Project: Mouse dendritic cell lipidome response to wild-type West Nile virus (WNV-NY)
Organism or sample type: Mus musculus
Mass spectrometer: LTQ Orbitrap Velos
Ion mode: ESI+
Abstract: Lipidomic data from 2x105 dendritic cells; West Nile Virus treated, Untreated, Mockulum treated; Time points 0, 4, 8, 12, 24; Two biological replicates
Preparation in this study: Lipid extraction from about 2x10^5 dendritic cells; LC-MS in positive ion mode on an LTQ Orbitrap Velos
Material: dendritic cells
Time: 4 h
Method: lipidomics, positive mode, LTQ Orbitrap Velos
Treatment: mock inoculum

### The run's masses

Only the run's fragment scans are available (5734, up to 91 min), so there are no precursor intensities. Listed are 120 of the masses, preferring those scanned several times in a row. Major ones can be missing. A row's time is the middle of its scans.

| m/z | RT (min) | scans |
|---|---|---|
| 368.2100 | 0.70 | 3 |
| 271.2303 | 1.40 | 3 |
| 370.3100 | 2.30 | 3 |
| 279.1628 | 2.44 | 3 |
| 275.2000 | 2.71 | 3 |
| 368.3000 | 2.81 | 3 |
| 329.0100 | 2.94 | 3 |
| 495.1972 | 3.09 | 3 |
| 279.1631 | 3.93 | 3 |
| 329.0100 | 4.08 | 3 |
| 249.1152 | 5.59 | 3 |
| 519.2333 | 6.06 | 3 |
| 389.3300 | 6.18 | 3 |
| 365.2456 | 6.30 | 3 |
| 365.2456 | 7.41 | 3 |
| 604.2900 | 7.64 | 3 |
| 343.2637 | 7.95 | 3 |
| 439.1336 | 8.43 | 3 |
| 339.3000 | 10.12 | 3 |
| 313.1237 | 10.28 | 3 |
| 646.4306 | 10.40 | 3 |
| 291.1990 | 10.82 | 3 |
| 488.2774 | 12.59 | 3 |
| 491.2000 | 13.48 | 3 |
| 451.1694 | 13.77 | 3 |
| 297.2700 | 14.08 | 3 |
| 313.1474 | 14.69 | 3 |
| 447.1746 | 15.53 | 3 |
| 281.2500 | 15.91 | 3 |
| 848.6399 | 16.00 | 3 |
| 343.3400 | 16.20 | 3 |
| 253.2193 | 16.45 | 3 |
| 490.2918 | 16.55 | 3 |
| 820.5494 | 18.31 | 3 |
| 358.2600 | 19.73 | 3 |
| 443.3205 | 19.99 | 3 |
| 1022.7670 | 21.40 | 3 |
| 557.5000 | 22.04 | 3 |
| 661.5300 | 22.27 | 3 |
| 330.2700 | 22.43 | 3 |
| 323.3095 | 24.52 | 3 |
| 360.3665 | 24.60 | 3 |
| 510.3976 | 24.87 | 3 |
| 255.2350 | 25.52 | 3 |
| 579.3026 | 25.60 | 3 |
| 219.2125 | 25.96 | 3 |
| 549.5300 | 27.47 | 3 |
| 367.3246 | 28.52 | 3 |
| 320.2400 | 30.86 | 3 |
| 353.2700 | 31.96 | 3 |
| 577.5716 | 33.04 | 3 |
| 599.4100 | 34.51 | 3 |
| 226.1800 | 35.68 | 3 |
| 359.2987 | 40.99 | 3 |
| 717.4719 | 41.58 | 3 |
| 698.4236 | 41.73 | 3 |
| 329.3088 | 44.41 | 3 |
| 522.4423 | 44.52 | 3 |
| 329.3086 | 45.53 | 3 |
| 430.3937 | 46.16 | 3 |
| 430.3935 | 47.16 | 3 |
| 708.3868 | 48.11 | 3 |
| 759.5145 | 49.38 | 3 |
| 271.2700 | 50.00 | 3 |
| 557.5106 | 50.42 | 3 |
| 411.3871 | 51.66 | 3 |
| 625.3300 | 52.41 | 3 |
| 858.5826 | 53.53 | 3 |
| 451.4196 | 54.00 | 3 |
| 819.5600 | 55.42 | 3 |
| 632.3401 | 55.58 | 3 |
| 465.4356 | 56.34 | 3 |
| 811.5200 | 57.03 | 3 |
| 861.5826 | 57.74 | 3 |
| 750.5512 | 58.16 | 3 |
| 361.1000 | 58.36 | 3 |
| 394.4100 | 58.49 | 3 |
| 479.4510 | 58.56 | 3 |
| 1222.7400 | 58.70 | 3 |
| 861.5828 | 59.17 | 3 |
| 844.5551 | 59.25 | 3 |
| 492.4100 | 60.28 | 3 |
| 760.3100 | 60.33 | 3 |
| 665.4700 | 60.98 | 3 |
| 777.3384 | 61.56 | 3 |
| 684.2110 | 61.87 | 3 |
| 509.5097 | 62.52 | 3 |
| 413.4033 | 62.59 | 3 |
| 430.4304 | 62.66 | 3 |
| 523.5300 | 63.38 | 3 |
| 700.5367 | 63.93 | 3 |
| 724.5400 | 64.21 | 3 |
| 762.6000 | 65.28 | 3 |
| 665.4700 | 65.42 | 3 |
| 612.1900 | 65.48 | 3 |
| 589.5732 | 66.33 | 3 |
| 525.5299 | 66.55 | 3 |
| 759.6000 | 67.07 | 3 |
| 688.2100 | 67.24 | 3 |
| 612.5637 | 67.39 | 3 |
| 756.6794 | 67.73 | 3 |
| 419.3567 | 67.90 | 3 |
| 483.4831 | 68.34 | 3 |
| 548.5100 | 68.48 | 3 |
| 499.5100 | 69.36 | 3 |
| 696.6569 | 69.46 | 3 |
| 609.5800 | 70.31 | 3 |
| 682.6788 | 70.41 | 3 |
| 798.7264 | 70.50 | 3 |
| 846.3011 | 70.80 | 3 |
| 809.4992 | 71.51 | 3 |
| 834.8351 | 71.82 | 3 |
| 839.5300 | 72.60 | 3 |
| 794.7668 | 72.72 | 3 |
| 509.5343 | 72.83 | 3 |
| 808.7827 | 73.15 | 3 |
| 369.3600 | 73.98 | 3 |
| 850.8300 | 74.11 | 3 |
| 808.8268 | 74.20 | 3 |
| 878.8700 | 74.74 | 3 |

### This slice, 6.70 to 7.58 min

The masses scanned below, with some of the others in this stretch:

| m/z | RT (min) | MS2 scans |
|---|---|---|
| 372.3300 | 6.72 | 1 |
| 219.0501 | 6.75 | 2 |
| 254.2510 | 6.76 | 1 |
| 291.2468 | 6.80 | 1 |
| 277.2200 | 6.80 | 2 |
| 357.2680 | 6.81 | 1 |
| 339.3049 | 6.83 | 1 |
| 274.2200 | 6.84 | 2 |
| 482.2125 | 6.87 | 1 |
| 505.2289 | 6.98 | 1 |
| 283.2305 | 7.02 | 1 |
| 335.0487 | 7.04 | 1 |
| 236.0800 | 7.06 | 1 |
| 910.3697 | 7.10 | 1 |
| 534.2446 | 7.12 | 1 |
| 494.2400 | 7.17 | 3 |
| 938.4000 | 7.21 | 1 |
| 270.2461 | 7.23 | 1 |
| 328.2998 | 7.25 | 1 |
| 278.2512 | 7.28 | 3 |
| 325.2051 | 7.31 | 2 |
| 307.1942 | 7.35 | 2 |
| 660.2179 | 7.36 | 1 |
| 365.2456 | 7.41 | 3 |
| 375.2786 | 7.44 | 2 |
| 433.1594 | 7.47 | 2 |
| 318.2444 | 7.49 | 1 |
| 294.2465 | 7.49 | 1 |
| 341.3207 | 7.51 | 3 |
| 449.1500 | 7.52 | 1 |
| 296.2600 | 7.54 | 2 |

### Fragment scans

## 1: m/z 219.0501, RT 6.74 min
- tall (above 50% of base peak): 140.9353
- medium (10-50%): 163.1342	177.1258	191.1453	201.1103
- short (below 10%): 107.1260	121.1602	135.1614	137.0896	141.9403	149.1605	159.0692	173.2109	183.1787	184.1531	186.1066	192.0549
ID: Ion formula probably C12H11O2S+. This scan alone may not settle the call. Some main peaks are unassigned, so the spectrum may be mixed.

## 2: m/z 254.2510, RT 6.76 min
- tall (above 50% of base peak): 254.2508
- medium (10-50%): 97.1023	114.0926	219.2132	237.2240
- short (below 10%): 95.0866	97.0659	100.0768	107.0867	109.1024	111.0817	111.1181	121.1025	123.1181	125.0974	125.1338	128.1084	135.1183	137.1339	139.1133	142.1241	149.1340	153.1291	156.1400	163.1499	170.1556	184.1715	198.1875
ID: C16H32NO+; most likely C16H31NO as [M+H]+. No structure assigned. Class: Fatty Acyls.
Peaks:
95.0866 C7H11+
97.0659 C6H9O+
97.1023 C7H13+
100.0768 C5H10NO+
107.0867 C8H11+
109.1024 C8H13+
111.0817 C7H11O+
111.1181 C8H15+
114.0926 C6H12NO+
121.1025 C9H13+
123.1181 C9H15+
125.0974 C8H13O+
125.1338 C9H17+
128.1084 C7H14NO+
135.1183 C10H15+
137.1339 C10H17+
139.1133 C9H15O+
142.1241 C8H16NO+
153.1291 C10H17O+
156.1400 C9H18NO+
170.1556 C10H20NO+
184.1715 C11H22NO+
198.1875 C12H24NO+
219.2132 C16H27+
237.2240 C16H29O+
254.2508 C16H32NO+ (precursor)

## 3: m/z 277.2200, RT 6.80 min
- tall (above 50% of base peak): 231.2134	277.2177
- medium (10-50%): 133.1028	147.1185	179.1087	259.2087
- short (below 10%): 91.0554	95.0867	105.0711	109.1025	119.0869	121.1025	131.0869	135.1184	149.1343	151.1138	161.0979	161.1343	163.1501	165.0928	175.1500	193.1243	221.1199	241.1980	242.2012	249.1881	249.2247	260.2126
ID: Ion formula probably C18H29O2+.
Peaks:
91.0554 C7H7+
95.0867 C7H11+
105.0711 C8H9+
119.0869 C9H11+
121.1025 C9H13+
133.1028 C10H13+
135.1184 C10H15+
147.1185 C11H15+
149.1343 C11H17+
161.0979 C11H13O+
161.1343 C12H17+
165.0928 C10H13O2+
175.1500 C13H19+
179.1087 C11H15O2+
231.2134 C17H27+
241.1980 C18H25+
249.1881 C16H25O2+
249.2247 C17H29O+
259.2087 C18H27O+
277.2177 C18H29O2+ (precursor)

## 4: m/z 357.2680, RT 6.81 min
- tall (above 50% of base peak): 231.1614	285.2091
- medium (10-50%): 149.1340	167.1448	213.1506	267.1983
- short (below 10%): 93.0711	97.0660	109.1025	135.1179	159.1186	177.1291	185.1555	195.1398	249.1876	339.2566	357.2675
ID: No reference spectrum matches. Ranked ion formulas (unconfirmed): C20H37O5+, score 0.85. Top candidate: [M+H]+ of C20H36O5. If C20H37O5+: assigned product ions: 339.2566 C20H35O4+, 285.2091 C16H29O4+, 267.1983 C16H27O3+, 231.1614 C12H23O4+, 213.1506 C12H21O3+, 195.1398 C12H19O2+, 167.1448 C11H19O+, 149.1340 C11H17+.

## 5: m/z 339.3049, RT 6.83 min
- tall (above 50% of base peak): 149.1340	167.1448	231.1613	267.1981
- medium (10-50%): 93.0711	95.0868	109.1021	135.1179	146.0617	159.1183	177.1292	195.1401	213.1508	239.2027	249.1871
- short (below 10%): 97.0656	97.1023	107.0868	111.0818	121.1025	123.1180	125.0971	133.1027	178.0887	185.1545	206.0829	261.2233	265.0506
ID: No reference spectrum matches. No formula scored well. Fragments with one fitting formula: 159.1183 C12H15+, 149.1340 C11H17+, 135.1179 C10H15+, 133.1027 C10H13+, 123.1180 C9H15+, 121.1025 C9H13+, 109.1021 C8H13+, 107.0868 C8H11+, 97.1023 C7H13+, 95.0868 C7H11+, 93.0711 C7H9+.

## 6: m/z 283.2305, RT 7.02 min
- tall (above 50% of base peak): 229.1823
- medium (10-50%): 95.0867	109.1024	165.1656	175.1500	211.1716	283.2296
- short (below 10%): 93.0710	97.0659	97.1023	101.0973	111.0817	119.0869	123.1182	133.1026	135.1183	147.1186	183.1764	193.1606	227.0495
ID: Ion formula probably C17H31O3+.
Peaks:
95.0867 C7H11+
109.1024 C8H13+
165.1656 C12H21+
183.1764 C12H23O+
211.1716 C13H23O2+
229.1823 C13H25O3+
283.2296 C17H31O3+ (precursor)

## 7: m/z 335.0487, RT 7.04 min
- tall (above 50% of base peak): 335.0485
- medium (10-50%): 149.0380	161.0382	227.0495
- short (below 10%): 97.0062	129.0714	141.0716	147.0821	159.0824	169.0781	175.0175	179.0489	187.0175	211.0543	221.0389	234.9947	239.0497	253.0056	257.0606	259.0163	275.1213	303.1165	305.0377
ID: Likely calcium adduct ion: CaC14H15O7+.

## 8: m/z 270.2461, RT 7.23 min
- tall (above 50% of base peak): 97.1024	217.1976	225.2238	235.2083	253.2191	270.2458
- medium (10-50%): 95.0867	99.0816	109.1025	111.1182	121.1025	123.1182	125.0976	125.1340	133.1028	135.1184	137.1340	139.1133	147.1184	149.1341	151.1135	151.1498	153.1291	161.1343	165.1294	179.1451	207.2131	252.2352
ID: Composition C16H32NO2+; not identified further.
Peaks:
95.0867 C7H11+
97.1024 C7H13+
99.0816 C6H11O+
109.1025 C8H13+
111.1182 C8H15+
121.1025 C9H13+
123.1182 C9H15+
125.0976 C8H13O+
125.1340 C9H17+
133.1028 C10H13+
135.1184 C10H15+
137.1340 C10H17+
139.1133 C9H15O+
147.1184 C11H15+
151.1498 C11H19+
153.1291 C10H17O+
207.2131 C15H27+
217.1976 C16H25+
225.2238 C15H29O+
235.2083 C16H27O+
252.2352 C16H30NO+
253.2191 C16H29O2+
270.2458 C16H32NO2+ (precursor)

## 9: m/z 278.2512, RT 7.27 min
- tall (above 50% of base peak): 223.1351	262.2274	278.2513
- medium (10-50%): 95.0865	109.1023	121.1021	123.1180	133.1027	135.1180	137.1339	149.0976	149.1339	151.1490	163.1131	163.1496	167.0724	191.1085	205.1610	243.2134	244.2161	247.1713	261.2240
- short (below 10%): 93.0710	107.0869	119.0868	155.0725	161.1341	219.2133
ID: Composition C18H32NO+; not identified further. This scan alone may not settle the call.
Peaks:
93.0710 C7H9+
95.0865 C7H11+
107.0869 C8H11+
109.1023 C8H13+
119.0868 C9H11+
121.1021 C9H13+
123.1180 C9H15+
133.1027 C10H13+
135.1180 C10H15+
137.1339 C10H17+
149.0976 C10H13O+
149.1339 C11H17+
151.1490 C11H19+
161.1341 C12H17+
163.1131 C11H15O+
163.1496 C12H19+
205.1610 C14H21O+
219.2133 C16H27+
243.2134 C18H27+
261.2240 C18H29O+
278.2513 C18H32NO+ (precursor)

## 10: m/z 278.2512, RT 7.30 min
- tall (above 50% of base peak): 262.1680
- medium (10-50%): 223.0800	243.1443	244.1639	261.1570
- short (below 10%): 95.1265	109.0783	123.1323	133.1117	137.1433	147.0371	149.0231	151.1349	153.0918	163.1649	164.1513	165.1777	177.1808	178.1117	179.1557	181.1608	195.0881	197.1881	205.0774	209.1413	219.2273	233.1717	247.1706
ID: Ion formula probably C18H32NO+. This scan alone may not settle the call. Some main peaks are unassigned, so the spectrum may be mixed.

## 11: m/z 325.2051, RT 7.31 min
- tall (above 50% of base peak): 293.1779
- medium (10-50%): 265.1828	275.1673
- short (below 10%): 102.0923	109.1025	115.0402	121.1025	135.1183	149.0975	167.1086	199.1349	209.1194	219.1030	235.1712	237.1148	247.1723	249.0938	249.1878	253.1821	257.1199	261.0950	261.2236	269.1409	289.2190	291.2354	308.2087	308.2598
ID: C18H29O5+; most likely C18H28O5 as [M+H]+. No structure assigned.
Peaks:
167.1086 C10H15O2+
199.1349 C11H19O3+
237.1148 C13H17O4+
265.1828 C16H25O3+
275.1673 C17H23O3+
293.1779 C17H25O4+

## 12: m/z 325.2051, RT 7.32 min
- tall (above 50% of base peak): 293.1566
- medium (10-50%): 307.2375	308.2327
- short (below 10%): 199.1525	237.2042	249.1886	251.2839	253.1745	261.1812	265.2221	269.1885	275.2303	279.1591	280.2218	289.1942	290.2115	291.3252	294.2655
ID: Composition C18H29O5+; not identified further. This scan alone may not settle the call. Some main peaks are unassigned, so the spectrum may be mixed.

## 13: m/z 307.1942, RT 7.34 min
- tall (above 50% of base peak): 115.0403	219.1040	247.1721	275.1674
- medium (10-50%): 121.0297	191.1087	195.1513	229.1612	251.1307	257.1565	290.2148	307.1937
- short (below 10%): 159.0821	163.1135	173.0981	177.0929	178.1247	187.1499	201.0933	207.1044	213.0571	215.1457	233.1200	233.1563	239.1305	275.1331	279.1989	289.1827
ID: Composition C18H27O4+; not identified further.
Peaks:
115.0403 C5H7O3+
121.0297 C7H5O2+
177.0929 C11H13O2+
187.1499 C14H19+
191.1087 C12H15O2+
215.1457 C15H19O+
219.1040 C13H15O3+
229.1612 C16H21O+
233.1200 C14H17O3+
233.1563 C15H21O2+
247.1721 C16H23O2+
251.1307 C14H19O4+
257.1565 C17H21O2+
275.1674 C17H23O3+
289.1827 C18H25O3+
307.1937 C18H27O4+ (precursor)

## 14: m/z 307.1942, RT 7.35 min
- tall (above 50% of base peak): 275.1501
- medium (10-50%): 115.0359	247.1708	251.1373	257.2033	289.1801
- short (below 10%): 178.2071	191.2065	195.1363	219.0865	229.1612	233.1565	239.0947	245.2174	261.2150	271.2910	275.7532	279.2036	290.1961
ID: Composition C18H27O4+; not identified further. This scan alone may not settle the call. Some main peaks are unassigned, so the spectrum may be mixed.

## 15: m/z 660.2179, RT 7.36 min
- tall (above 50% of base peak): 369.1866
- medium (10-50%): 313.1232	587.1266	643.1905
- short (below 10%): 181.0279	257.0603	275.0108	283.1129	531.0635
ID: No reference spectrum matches. Ranked ion formulas (unconfirmed): C41H30N3O6+, score 0.10. Neutral losses: NH3 to 643.1905.

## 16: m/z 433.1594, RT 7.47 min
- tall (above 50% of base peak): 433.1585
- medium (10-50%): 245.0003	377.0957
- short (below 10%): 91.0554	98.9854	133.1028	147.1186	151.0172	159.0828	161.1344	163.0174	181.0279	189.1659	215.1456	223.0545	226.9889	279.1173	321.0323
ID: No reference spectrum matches. No formula scored well. Neutral losses: C4H8 to 377.0957. Fragments with one fitting formula: 161.1344 C12H17+, 147.1186 C11H15+.

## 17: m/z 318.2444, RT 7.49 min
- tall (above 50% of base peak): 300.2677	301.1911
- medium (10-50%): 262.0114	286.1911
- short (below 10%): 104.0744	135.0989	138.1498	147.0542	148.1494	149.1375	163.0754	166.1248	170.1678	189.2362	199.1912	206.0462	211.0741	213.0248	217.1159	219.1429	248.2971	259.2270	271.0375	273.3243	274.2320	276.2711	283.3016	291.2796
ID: Ion formula probably C18H33NNaO2+. This ion alone may not settle the call.

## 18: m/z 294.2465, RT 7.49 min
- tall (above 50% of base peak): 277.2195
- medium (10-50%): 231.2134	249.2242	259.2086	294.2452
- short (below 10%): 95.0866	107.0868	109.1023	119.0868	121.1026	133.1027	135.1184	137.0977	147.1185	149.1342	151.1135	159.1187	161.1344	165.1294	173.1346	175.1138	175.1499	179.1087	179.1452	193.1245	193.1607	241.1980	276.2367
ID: Composition C18H32NO2+; not identified further.
Peaks:
133.1027 C10H13+
147.1185 C11H15+
161.1344 C12H17+
175.1499 C13H19+
179.1087 C11H15O2+
193.1245 C12H17O2+
231.2134 C17H27+
241.1980 C18H25+
249.2242 C17H29O+
259.2086 C18H27O+
277.2195 C18H29O2+
294.2452 C18H32NO2+ (precursor)

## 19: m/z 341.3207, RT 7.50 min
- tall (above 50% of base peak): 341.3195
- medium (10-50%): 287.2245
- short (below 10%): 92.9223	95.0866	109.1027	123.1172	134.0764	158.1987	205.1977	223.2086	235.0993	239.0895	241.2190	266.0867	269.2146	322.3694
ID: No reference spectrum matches. No formula scored well. Fragments with one fitting formula: 109.1027 C8H13+, 95.0866 C7H11+.

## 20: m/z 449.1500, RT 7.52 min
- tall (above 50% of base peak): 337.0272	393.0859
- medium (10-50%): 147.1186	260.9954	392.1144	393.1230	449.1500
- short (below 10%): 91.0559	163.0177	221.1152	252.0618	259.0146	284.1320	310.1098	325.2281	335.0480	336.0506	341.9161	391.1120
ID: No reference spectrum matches. No formula scored well. Neutral losses: C4H8 to 393.0859. Fragments with one fitting formula: 147.1186 C11H15+.

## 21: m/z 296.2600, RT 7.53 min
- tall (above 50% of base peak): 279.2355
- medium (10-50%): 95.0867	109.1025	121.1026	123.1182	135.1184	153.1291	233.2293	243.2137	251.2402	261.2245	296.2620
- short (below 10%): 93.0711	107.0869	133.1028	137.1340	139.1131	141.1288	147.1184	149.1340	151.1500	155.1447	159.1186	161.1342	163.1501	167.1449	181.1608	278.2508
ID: Composition C18H34NO2+; not identified further.
Peaks:
93.0711 C7H9+
95.0867 C7H11+
107.0869 C8H11+
109.1025 C8H13+
121.1026 C9H13+
123.1182 C9H15+
133.1028 C10H13+
135.1184 C10H15+
137.1340 C10H17+
139.1131 C9H15O+
141.1288 C9H17O+
147.1184 C11H15+
149.1340 C11H17+
151.1500 C11H19+
153.1291 C10H17O+
155.1447 C10H19O+
159.1186 C12H15+
161.1342 C12H17+
163.1501 C12H19+
167.1449 C11H19O+
181.1608 C12H21O+
233.2293 C17H29+
243.2137 C18H27+
251.2402 C17H31O+
261.2245 C18H29O+
278.2508 C18H32NO+
279.2355 C18H31O2+
296.2620 C18H34NO2+ (precursor)

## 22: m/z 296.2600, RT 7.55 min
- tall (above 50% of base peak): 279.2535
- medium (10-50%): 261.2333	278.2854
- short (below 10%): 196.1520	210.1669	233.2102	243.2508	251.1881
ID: Composition C18H34NO2+; not identified further. This scan alone may not settle the call.

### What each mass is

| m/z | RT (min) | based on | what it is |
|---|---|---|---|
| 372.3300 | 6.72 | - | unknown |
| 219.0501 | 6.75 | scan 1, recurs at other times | tentatively C12H11O2S+ (the spectrum may be mixed) (perhaps background, or a peak's tail) |
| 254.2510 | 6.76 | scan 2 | probably C16H31NO [M+H]+ |
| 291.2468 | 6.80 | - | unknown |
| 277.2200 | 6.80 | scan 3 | tentatively C18H29O2+ |
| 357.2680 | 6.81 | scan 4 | unknown |
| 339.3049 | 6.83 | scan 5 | unknown |
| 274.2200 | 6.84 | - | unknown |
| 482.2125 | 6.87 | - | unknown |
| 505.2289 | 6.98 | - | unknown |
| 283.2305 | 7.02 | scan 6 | tentatively C17H31O3+ |
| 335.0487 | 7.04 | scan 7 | probably a calcium adduct ion |
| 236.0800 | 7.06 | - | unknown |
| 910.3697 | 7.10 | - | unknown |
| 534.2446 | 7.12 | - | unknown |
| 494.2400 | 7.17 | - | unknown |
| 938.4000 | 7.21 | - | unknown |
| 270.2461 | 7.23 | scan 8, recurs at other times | C16H32NO2+ (perhaps background, or a peak's tail) |
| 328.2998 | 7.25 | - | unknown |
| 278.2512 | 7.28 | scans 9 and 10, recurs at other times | probably C18H32NO+ (perhaps background, or a peak's tail) |
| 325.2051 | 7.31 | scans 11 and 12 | probably C18H28O5 [M+H]+ |
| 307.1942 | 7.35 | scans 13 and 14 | C18H27O4+ |
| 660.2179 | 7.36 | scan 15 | unknown |
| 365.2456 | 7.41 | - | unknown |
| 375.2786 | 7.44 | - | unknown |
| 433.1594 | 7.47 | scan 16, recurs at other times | unknown (perhaps background, or a peak's tail) |
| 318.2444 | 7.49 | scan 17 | tentatively C18H33NNaO2+ |
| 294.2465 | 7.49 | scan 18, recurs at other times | C18H32NO2+ (perhaps background, or a peak's tail) |
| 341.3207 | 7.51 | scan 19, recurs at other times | unknown (perhaps background, or a peak's tail) |
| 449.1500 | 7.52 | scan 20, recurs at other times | unknown (perhaps background, or a peak's tail) |
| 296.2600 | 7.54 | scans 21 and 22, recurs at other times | C18H34NO2+ (perhaps background, or a peak's tail) |